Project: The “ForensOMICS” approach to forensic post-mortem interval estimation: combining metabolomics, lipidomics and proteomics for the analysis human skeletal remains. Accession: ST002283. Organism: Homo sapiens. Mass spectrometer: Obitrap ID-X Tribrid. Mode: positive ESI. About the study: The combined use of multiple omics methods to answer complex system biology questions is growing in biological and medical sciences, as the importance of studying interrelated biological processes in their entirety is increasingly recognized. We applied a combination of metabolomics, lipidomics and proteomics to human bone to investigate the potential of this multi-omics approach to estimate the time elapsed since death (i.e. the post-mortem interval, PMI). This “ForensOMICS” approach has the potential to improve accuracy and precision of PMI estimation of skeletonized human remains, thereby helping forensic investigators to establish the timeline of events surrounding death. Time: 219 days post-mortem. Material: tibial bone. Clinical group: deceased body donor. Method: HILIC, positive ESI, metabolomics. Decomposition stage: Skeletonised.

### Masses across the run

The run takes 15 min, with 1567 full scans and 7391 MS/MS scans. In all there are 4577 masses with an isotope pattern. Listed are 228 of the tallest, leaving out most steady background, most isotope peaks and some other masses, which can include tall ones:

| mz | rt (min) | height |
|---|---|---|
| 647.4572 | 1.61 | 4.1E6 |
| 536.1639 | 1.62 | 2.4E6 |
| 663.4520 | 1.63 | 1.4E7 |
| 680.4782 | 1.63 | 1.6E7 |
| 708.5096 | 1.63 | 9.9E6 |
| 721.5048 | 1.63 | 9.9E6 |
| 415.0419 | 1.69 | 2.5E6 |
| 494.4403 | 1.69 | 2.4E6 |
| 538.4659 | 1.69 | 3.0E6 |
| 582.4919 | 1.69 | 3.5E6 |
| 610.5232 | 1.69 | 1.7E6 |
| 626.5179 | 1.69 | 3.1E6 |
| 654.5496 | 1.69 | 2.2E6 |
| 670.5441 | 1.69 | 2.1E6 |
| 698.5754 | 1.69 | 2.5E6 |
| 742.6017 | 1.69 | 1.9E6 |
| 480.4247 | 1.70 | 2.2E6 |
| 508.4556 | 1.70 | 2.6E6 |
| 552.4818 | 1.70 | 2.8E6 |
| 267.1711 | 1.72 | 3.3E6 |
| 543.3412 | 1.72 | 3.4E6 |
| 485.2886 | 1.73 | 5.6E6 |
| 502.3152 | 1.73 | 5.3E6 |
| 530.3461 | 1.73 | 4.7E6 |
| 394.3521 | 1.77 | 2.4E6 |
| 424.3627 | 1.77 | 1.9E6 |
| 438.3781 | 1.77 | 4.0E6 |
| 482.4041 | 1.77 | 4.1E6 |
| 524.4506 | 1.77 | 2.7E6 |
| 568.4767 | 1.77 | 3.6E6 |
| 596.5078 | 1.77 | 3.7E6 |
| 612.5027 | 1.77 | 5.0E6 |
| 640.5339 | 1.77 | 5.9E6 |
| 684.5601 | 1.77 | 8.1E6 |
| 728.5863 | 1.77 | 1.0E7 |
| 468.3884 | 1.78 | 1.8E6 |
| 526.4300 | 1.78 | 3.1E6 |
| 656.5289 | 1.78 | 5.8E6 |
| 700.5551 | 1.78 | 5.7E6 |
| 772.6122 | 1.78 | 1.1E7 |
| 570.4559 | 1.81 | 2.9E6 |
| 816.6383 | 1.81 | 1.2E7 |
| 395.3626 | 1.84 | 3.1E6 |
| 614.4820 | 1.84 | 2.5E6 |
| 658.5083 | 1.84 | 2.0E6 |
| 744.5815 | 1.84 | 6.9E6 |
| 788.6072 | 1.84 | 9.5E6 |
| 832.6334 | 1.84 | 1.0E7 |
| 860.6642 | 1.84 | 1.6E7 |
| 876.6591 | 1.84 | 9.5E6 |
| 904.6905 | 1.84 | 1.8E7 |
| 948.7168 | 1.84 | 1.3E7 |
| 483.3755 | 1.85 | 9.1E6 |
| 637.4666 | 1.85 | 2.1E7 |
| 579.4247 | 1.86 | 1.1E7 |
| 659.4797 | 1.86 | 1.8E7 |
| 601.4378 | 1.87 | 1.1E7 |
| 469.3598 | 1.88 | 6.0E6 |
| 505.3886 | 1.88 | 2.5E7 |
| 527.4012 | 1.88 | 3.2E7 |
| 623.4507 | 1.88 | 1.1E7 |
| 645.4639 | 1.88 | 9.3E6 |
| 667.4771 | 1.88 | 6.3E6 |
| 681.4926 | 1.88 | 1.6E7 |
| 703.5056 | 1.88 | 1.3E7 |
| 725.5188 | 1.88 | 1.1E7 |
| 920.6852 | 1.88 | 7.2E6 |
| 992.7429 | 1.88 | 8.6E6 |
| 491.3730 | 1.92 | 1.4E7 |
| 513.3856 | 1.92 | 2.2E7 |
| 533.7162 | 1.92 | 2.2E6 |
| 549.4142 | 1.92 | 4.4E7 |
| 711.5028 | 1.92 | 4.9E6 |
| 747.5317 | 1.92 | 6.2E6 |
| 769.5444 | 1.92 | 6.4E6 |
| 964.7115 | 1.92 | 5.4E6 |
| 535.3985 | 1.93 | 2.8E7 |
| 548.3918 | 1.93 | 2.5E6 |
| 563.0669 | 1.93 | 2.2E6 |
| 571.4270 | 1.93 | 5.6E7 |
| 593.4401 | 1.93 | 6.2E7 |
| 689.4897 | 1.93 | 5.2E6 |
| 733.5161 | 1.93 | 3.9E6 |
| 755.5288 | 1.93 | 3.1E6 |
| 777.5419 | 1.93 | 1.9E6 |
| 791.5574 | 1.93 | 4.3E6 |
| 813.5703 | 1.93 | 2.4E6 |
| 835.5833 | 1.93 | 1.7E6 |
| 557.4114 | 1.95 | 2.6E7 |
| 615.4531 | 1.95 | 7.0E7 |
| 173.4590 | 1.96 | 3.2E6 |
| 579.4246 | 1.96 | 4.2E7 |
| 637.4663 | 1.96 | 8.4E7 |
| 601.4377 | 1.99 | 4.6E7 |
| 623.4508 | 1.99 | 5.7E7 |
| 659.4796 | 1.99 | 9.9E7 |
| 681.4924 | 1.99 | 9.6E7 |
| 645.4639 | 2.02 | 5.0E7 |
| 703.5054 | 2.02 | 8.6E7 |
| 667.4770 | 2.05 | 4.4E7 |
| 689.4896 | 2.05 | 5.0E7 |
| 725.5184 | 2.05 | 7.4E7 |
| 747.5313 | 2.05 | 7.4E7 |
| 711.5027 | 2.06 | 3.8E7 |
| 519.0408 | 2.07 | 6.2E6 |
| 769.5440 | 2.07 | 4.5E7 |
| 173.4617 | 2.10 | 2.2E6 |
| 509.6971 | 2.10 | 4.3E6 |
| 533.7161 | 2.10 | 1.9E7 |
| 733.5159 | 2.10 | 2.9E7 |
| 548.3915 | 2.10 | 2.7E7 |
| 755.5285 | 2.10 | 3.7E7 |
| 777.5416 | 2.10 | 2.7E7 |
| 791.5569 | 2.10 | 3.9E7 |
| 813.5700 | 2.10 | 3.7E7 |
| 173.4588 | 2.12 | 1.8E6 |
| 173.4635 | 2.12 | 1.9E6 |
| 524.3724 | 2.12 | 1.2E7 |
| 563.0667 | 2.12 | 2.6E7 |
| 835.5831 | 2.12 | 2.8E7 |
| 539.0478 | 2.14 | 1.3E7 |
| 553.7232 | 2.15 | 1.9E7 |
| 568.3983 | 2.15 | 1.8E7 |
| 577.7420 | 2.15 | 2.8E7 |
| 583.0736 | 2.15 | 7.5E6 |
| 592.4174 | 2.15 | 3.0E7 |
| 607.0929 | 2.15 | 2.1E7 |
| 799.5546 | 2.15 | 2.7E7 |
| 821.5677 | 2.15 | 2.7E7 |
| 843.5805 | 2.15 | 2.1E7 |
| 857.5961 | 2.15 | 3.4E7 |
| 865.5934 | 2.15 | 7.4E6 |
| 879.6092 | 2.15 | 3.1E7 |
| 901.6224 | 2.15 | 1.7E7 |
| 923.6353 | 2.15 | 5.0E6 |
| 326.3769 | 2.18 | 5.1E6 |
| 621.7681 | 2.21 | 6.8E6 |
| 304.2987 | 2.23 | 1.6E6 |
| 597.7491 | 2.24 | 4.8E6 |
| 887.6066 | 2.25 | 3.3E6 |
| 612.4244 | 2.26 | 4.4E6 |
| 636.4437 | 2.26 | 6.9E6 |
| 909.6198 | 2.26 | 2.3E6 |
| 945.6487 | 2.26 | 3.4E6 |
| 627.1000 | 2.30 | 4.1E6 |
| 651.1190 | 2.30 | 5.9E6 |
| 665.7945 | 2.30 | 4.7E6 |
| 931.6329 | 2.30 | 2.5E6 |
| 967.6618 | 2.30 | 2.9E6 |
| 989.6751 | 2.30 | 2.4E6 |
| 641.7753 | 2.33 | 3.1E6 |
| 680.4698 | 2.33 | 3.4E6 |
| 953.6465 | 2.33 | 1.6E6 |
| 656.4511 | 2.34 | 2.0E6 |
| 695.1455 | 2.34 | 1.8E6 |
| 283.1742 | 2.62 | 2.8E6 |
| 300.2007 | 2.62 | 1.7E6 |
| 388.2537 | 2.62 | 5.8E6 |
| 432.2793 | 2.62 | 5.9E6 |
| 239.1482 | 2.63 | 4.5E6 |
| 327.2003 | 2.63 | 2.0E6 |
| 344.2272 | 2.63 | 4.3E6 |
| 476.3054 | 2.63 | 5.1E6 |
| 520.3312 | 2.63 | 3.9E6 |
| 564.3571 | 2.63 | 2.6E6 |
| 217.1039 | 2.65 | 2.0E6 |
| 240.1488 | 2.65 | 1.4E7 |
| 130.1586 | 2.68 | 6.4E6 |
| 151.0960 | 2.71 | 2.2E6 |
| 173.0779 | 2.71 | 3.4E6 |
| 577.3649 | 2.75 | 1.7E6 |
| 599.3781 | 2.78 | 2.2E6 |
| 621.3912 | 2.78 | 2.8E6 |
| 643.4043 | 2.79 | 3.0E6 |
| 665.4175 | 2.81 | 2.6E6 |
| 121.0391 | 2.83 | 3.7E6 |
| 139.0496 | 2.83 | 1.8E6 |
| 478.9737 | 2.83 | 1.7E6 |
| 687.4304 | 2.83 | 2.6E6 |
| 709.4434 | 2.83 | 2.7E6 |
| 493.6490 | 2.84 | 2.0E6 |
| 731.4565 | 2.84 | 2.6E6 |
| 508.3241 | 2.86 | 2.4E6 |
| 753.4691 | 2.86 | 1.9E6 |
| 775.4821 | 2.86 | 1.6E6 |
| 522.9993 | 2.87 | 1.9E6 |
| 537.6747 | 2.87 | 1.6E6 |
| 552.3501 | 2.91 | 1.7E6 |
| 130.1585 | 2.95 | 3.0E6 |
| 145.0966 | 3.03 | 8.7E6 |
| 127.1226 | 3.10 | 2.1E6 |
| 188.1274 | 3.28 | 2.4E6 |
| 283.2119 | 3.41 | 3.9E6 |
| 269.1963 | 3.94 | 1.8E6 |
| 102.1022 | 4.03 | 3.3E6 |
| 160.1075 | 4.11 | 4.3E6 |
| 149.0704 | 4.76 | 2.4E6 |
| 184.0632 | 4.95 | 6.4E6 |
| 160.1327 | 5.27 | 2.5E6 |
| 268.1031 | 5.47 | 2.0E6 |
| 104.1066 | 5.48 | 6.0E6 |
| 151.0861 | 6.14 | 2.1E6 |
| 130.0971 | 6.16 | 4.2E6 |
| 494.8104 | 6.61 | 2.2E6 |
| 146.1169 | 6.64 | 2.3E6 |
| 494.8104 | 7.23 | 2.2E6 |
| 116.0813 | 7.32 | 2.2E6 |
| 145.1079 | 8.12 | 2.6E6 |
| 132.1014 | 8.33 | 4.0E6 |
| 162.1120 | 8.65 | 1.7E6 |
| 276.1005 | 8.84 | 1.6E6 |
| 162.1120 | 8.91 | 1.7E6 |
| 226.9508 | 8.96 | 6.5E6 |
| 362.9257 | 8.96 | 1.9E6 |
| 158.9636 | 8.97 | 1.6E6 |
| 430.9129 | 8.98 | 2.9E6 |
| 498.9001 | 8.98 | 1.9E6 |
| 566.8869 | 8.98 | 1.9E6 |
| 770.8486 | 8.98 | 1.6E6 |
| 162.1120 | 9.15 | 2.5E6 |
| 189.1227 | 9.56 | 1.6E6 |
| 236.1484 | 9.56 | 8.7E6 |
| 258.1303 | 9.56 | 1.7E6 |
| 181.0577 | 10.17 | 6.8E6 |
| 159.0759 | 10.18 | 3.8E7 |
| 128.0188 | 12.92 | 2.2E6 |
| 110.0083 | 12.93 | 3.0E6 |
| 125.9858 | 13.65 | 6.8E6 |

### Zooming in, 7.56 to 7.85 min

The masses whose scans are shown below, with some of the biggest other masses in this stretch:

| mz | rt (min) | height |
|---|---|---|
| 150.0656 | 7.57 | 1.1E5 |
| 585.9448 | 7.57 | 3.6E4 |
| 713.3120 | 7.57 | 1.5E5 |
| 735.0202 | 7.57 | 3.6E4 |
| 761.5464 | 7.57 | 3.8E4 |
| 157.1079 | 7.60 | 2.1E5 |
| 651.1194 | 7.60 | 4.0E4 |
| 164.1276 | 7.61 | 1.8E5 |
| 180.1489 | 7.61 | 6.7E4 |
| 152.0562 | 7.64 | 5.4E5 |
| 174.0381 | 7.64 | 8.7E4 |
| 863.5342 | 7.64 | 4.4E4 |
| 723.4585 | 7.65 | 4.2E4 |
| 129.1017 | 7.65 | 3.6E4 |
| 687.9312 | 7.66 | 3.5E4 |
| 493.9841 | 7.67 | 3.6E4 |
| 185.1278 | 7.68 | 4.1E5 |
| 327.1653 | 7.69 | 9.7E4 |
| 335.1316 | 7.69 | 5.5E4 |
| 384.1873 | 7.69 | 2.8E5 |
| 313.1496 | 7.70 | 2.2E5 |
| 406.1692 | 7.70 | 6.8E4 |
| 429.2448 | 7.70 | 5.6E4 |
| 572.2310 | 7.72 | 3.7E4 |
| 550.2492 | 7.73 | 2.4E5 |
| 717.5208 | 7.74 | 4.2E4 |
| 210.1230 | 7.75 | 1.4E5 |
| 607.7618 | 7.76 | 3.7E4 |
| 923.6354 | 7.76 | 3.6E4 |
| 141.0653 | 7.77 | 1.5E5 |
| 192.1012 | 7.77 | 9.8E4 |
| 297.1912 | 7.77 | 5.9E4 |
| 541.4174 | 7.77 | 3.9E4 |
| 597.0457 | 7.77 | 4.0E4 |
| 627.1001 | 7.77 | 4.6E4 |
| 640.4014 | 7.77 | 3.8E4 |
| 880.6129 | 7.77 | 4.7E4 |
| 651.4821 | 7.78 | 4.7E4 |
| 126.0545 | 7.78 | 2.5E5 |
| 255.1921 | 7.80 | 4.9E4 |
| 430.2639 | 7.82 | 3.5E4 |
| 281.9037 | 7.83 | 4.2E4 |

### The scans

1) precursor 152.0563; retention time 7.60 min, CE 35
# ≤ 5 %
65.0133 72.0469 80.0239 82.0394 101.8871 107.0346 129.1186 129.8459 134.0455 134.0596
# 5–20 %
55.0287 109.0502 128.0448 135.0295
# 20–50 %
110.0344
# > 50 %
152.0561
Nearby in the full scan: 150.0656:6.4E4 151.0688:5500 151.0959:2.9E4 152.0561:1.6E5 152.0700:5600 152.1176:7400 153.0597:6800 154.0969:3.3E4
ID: Composition C5H6N5O+; not identified further. Class: Imidazopyrimidines.
Peaks: 55.0287 C2H3N2+ (C3H3N3O lost); 65.0133 C3HN2+ (C2H5N3O lost); 80.0239 C3H2N3+ (C2H4N2O lost); 82.0394 C3H4N3+ (C2H2N2O lost); 107.0346 C4H3N4+ (CH3NO lost); 109.0502 C4H5N4+ (HNCO lost); 110.0344 C4H4N3O+ (CH2N2 lost); 134.0455 C5H4N5+ (H2O lost); 135.0295 C5H3N4O+ (NH3 lost); 152.0561 C5H6N5O+ (precursor)

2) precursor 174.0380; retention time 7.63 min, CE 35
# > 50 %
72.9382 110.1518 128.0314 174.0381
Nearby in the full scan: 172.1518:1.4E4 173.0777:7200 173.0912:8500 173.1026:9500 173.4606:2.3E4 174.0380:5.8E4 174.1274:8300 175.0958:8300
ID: Composition C5H5N5NaO+; not identified further. This ion alone may not settle the call.

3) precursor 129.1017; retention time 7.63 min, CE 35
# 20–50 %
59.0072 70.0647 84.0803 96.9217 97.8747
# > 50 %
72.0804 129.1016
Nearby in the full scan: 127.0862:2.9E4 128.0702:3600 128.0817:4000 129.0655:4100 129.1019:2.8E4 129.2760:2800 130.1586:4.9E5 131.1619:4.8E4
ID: Composition C6H13N2O+; not identified further.
Peaks: 70.0647 C4H8N+ (C2H5NO lost); 72.0804 C4H10N+ (C2H3NO lost); 84.0803 C5H10N+ (CH3NO lost); 129.1016 C6H13N2O+ (precursor)

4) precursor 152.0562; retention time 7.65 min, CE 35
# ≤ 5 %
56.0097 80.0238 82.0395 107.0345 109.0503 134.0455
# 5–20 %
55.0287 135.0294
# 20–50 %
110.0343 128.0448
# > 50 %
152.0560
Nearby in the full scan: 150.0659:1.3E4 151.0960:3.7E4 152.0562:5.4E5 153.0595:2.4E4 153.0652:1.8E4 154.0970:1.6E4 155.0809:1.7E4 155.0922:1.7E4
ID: Composition C5H6N5O+; not identified further.
Peaks: 55.0287 C2H3N2+ (C3H3N3O lost); 80.0238 C3H2N3+ (C2H4N2O lost); 82.0395 C3H4N3+ (C2H2N2O lost); 107.0345 C4H3N4+ (CH3NO lost); 109.0503 C4H5N4+ (HNCO lost); 110.0343 C4H4N3O+ (CH2N2 lost); 134.0455 C5H4N5+ (H2O lost); 135.0294 C5H3N4O+ (NH3 lost); 152.0560 C5H6N5O+ (precursor)

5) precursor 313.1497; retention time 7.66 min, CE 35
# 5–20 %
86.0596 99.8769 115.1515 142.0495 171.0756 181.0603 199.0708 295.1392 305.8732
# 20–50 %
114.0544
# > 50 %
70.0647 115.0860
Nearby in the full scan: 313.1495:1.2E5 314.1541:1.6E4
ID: C13H21N4O5+; most likely C13H20N4O5 as [M+H]+. No structure assigned. Class: Carboxylic acids and derivatives.
Ranked candidates for C13H20N4O5 [M+H]+: NC(=O)C1CCCN1C(=O)CNC(=O)C1CC(O)CN1C=O (in silico): 0.20; not listed: 0.80
Peaks: 70.0647 C4H8N+; 86.0596 C4H8NO+; 114.0544 C5H8NO2+; 115.0860 C5H11N2O+; 142.0495 C6H8NO3+; 171.0756 C7H11N2O3+; 181.0603 C8H9N2O3+; 199.0708 C8H11N2O4+; 295.1392 C13H19N4O4+ (H2O lost)

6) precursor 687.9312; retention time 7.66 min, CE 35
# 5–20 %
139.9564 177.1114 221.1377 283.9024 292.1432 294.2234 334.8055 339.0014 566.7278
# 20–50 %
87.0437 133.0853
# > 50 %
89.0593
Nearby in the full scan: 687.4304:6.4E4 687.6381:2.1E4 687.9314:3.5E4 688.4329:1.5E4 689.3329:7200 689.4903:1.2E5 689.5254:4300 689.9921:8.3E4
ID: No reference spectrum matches. No formula scored well. The spectrum may be mixed.

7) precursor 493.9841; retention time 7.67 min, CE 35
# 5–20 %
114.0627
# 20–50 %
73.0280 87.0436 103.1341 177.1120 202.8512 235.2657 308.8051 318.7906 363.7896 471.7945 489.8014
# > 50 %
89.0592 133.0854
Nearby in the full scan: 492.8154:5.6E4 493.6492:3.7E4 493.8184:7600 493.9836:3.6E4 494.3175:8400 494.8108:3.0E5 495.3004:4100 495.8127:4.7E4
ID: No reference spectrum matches. No formula scored well. The spectrum may be mixed.

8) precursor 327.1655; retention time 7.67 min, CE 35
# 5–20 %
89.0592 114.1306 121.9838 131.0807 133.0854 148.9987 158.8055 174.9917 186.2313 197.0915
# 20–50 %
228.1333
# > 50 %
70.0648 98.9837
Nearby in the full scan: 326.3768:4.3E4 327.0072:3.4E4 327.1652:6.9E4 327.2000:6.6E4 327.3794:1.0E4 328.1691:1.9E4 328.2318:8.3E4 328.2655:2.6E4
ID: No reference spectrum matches. No formula scored well. The spectrum may be mixed.

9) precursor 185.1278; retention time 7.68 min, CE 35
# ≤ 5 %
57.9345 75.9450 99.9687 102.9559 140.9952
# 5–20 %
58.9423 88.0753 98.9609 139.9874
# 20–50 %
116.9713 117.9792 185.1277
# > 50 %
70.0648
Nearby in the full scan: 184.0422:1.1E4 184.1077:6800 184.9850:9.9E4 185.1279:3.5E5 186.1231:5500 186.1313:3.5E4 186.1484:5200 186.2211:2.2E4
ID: C9H17N2O2+; most likely C9H16N2O2 as [M+H]+. No structure assigned. Class: Carboxylic acids and derivatives.
Ranked candidates for C9H16N2O2 [M+H]+: morpholin-4-yl(pyrrolidin-2-yl)methanone, O=C(C1CCCN1)N1CCOCC1: 0.28; not listed: 0.72
Peaks: 70.0648 C4H8N+; 88.0753 C4H10NO+ (C5H7NO lost); 185.1277 C9H17N2O2+ (precursor)

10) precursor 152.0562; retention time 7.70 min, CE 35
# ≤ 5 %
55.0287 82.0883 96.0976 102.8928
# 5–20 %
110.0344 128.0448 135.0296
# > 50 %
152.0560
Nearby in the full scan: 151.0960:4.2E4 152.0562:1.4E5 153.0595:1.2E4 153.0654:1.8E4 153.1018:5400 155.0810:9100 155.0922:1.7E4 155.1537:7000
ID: Composition C5H6N5O+; not identified further. Class: Imidazopyrimidines.
Peaks: 55.0287 C2H3N2+ (C3H3N3O lost); 110.0344 C4H4N3O+ (CH2N2 lost); 135.0296 C5H3N4O+ (NH3 lost); 152.0560 C5H6N5O+ (precursor)

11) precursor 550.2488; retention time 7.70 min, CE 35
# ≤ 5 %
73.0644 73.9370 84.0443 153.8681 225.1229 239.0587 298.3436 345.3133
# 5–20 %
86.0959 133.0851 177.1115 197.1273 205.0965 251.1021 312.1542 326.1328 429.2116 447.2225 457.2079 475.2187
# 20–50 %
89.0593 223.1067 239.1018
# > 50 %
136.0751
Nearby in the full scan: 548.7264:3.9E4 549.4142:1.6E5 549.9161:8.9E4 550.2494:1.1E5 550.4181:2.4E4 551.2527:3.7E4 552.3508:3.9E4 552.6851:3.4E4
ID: C25H36N5O9+; most likely C25H35N5O9 as [M+H]+. No structure assigned. Class: Polypeptides.
Peaks: 84.0443 C4H6NO+; 86.0959 C5H12N+; 89.0593 C4H9O2+; 133.0851 C6H13O3+; 136.0751 C8H10NO+; 177.1115 C8H17O4+; 197.1273 C10H17N2O2+; 205.0965 C11H13N2O2+; 223.1067 C11H15N2O3+; 225.1229 C11H17N2O3+; 239.1018 C11H15N2O4+; 251.1021 C12H15N2O4+; 312.1542 C14H22N3O5+; 326.1328 C14H20N3O6+; 429.2116 C22H29N4O5+; 447.2225 C22H31N4O6+

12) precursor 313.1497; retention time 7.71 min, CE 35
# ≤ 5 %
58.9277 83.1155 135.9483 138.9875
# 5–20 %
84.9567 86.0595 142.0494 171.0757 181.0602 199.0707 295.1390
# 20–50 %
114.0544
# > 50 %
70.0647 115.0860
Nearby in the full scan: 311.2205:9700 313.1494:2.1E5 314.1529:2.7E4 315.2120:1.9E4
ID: C13H21N4O5+; most likely C13H20N4O5 as [M+H]+. No structure assigned. Class: Carboxylic acids and derivatives.
Ranked candidates for C13H20N4O5 [M+H]+: NC(=O)C1CCCN1C(=O)CNC(=O)C1CC(O)CN1C=O (in silico): 0.20; not listed: 0.80
Peaks: 70.0647 C4H8N+; 86.0595 C4H8NO+; 114.0544 C5H8NO2+; 115.0860 C5H11N2O+; 142.0494 C6H8NO3+; 171.0757 C7H11N2O3+; 181.0602 C8H9N2O3+; 199.0707 C8H11N2O4+; 295.1390 C13H19N4O4+ (H2O lost)

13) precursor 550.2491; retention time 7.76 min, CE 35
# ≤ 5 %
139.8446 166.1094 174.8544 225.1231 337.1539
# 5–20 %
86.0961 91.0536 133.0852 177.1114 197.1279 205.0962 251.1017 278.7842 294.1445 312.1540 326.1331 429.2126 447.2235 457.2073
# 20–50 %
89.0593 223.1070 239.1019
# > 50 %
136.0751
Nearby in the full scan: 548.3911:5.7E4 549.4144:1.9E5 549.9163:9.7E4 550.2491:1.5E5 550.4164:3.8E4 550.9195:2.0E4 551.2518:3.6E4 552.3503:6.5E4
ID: C25H36N5O9+; most likely C25H35N5O9 as [M+H]+. No structure assigned. Class: Polypeptides.
Peaks: 86.0961 C5H12N+; 89.0593 C4H9O2+; 91.0536 C7H7+; 133.0852 C6H13O3+; 136.0751 C8H10NO+; 177.1114 C8H17O4+; 197.1279 C10H17N2O2+; 205.0962 C11H13N2O2+; 223.1070 C11H15N2O3+; 225.1231 C11H17N2O3+; 239.1019 C11H15N2O4+; 251.1017 C12H15N2O4+; 312.1540 C14H22N3O5+; 326.1331 C14H20N3O6+; 337.1539 C20H21N2O3+

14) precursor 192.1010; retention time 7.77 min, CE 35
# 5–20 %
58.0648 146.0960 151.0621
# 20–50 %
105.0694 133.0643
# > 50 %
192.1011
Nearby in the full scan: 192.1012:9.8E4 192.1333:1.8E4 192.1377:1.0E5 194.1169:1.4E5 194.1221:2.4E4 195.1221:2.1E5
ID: Best ion formula, uncertain: C11H14NO2+. The spectrum may be mixed.
Peaks: 58.0648 C3H8N+; 105.0694 C8H9+ (C3H5NO2 lost); 133.0643 C9H9O+ (C2H5NO lost); 146.0960 C10H12N+ (CH2O2 lost); 151.0621 C8H9NO2+•; 192.1011 C11H14NO2+ (precursor)

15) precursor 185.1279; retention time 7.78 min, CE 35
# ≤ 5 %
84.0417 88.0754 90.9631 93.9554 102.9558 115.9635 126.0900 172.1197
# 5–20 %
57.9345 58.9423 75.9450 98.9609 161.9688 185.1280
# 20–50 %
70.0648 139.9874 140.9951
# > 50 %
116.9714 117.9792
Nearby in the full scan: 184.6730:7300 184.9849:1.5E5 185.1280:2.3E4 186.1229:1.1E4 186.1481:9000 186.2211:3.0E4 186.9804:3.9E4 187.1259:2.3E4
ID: C9H17N2O2+; most likely C9H16N2O2 as [M+H]+. No structure assigned. Much of the strong signal is not assigned to this ion. The spectrum may be mixed.

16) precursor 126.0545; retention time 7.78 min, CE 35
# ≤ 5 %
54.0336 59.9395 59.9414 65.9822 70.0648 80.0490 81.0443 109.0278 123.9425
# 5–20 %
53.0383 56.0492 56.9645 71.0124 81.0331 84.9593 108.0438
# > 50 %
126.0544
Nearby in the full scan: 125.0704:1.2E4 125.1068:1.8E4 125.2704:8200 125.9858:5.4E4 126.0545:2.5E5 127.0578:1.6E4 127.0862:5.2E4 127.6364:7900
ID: C6H8NO2+; most likely C6H7NO2 as [M+H]+. No structure assigned.
Ranked candidates for C6H7NO2 [M+H]+: 2-methyl-4H-1,4-oxazepin-5-one, CC1=CNC(=O)C=CO1: 0.05; 5-hydroxy-2-methyl-3H-pyridin-4-one, CC1=NC=C(O)C(=O)C1: 0.04; 5-hydroxy-6-methyl-3H-pyridin-4-one, CC1=C(O)C(=O)CC=N1: 0.03; not listed: 0.88
Peaks: 53.0383 C4H5+ (C2H3NO2 lost); 54.0336 C3H4N+ (C3H4O2 lost); 56.0492 C3H6N+ (C3H2O2 lost); 70.0648 C4H8N+ (C2O2 lost); 71.0124 C3H3O2+ (C3H5N lost); 80.0490 C5H6N+ (CH2O2 lost); 81.0331 C5H5O+ (CH3NO lost); 108.0438 C6H6NO+ (H2O lost); 109.0278 C6H5O2+ (NH3 lost); 126.0544 C6H8NO2+ (precursor)

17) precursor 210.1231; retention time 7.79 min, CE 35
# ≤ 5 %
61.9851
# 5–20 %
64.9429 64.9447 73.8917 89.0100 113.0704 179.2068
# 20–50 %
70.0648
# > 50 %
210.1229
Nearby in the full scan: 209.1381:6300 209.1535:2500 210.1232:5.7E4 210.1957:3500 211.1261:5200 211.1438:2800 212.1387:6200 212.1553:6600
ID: Best ion formula, uncertain: C10H16N3O2+.
Peaks: 70.0648 C4H8N+; 113.0704 C5H9N2O+ (C5H7NO lost); 210.1229 C10H16N3O2+ (precursor)

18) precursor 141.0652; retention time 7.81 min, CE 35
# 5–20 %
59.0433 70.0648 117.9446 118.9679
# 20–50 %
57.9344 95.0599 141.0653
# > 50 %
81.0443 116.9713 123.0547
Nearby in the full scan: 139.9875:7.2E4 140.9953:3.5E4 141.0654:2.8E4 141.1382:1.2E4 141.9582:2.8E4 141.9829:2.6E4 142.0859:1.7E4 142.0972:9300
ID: [M+H]+ of C6H8N2O2; best candidate, uncertain: imidazole propionate, O=C(O)CCc1c[nH]cn1. Class: Azoles. The spectrum may be mixed.
Ranked candidates for C6H8N2O2 [M+H]+: imidazole propionate, O=C(O)CCc1c[nH]cn1: 0.50; 2-(1,2-dihydropyrazin-2-yl)acetic acid, O=C(O)CC1C=NC=CN1: 0.05; not listed: 0.45
Peaks: 70.0648 C4H8N+ (C2HNO2 lost); 81.0443 C4H5N2+ (C2H4O2 lost); 95.0599 C5H7N2+ (CH2O2 lost); 123.0547 C6H7N2O+ (H2O lost); 141.0653 C6H9N2O2+ (precursor)

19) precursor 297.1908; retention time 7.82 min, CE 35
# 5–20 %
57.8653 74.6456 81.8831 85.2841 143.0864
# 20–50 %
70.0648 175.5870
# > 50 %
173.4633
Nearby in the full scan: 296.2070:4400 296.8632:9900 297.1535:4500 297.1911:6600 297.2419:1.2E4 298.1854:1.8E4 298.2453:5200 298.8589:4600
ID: Best ion formula, uncertain: C14H25N4O3+. A better scan would help confirm this. Much of the strong signal is not assigned to this ion. The spectrum may be mixed.

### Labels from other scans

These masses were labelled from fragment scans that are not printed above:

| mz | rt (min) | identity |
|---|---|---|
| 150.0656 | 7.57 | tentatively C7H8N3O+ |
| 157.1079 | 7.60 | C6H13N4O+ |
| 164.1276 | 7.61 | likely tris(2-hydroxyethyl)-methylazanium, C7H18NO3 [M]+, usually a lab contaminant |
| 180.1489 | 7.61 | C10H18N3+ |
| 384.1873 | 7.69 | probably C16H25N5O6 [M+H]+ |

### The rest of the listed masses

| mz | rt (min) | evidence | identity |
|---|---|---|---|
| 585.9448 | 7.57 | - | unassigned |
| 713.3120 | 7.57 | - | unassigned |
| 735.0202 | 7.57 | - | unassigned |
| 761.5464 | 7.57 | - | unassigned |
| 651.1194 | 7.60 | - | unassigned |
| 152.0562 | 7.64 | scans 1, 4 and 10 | C5H6N5O+ |
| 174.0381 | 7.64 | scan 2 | probably C5H5N5NaO+ |
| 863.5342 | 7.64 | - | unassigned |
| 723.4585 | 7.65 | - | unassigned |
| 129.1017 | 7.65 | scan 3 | C6H13N2O+ |
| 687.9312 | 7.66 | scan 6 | unassigned |
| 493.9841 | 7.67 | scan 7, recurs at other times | unassigned (perhaps background, or a peak's tail) |
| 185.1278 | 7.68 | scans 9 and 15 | probably C9H16N2O2 [M+H]+ |
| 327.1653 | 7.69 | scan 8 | unassigned |
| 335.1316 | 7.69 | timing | probably [M+Na]+ of the molecule that gives 313.1496 (C13H20N4O5) |
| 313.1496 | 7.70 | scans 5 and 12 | probably C13H20N4O5 [M+H]+ |
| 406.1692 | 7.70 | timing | probably [M+Na]+ of the molecule that gives 384.1873 (C16H25N5O6) |
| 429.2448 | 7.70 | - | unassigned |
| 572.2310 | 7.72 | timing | probably [M+Na]+ of the molecule that gives 550.2492 (C25H35N5O9) |
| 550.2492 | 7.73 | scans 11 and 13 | probably C25H35N5O9 [M+H]+ |
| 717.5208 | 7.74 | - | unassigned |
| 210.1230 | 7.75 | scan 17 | tentatively C10H16N3O2+ |
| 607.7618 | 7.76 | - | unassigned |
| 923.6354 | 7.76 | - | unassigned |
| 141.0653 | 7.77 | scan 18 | tentatively imidazole propionate, C6H8N2O2 [M+H]+ (the spectrum may be mixed) |
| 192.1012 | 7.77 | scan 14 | tentatively C11H14NO2+ (the spectrum may be mixed) |
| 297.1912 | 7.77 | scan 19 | tentatively C14H25N4O3+ (the spectrum may be mixed) |
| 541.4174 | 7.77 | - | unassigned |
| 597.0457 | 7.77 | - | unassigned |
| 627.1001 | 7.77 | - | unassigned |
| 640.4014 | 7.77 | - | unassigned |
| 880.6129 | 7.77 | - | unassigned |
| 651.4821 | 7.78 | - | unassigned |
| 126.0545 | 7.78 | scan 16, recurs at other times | probably C6H7NO2 [M+H]+ (perhaps background, or a peak's tail) |
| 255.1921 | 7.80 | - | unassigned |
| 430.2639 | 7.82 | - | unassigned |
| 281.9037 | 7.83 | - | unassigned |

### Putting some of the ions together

- At 7.69 min, 2 masses probably come from one molecule, C16H25N5O6: 384.1873 [M+H]+ and 406.1692 [M+Na]+.
- At 7.70 min, 2 masses probably come from one molecule, C13H20N4O5: 313.1496 [M+H]+ and 335.1316 [M+Na]+.
- At 7.73 min, 2 masses probably come from one molecule, C25H35N5O9: 550.2492 [M+H]+ and 572.2310 [M+Na]+.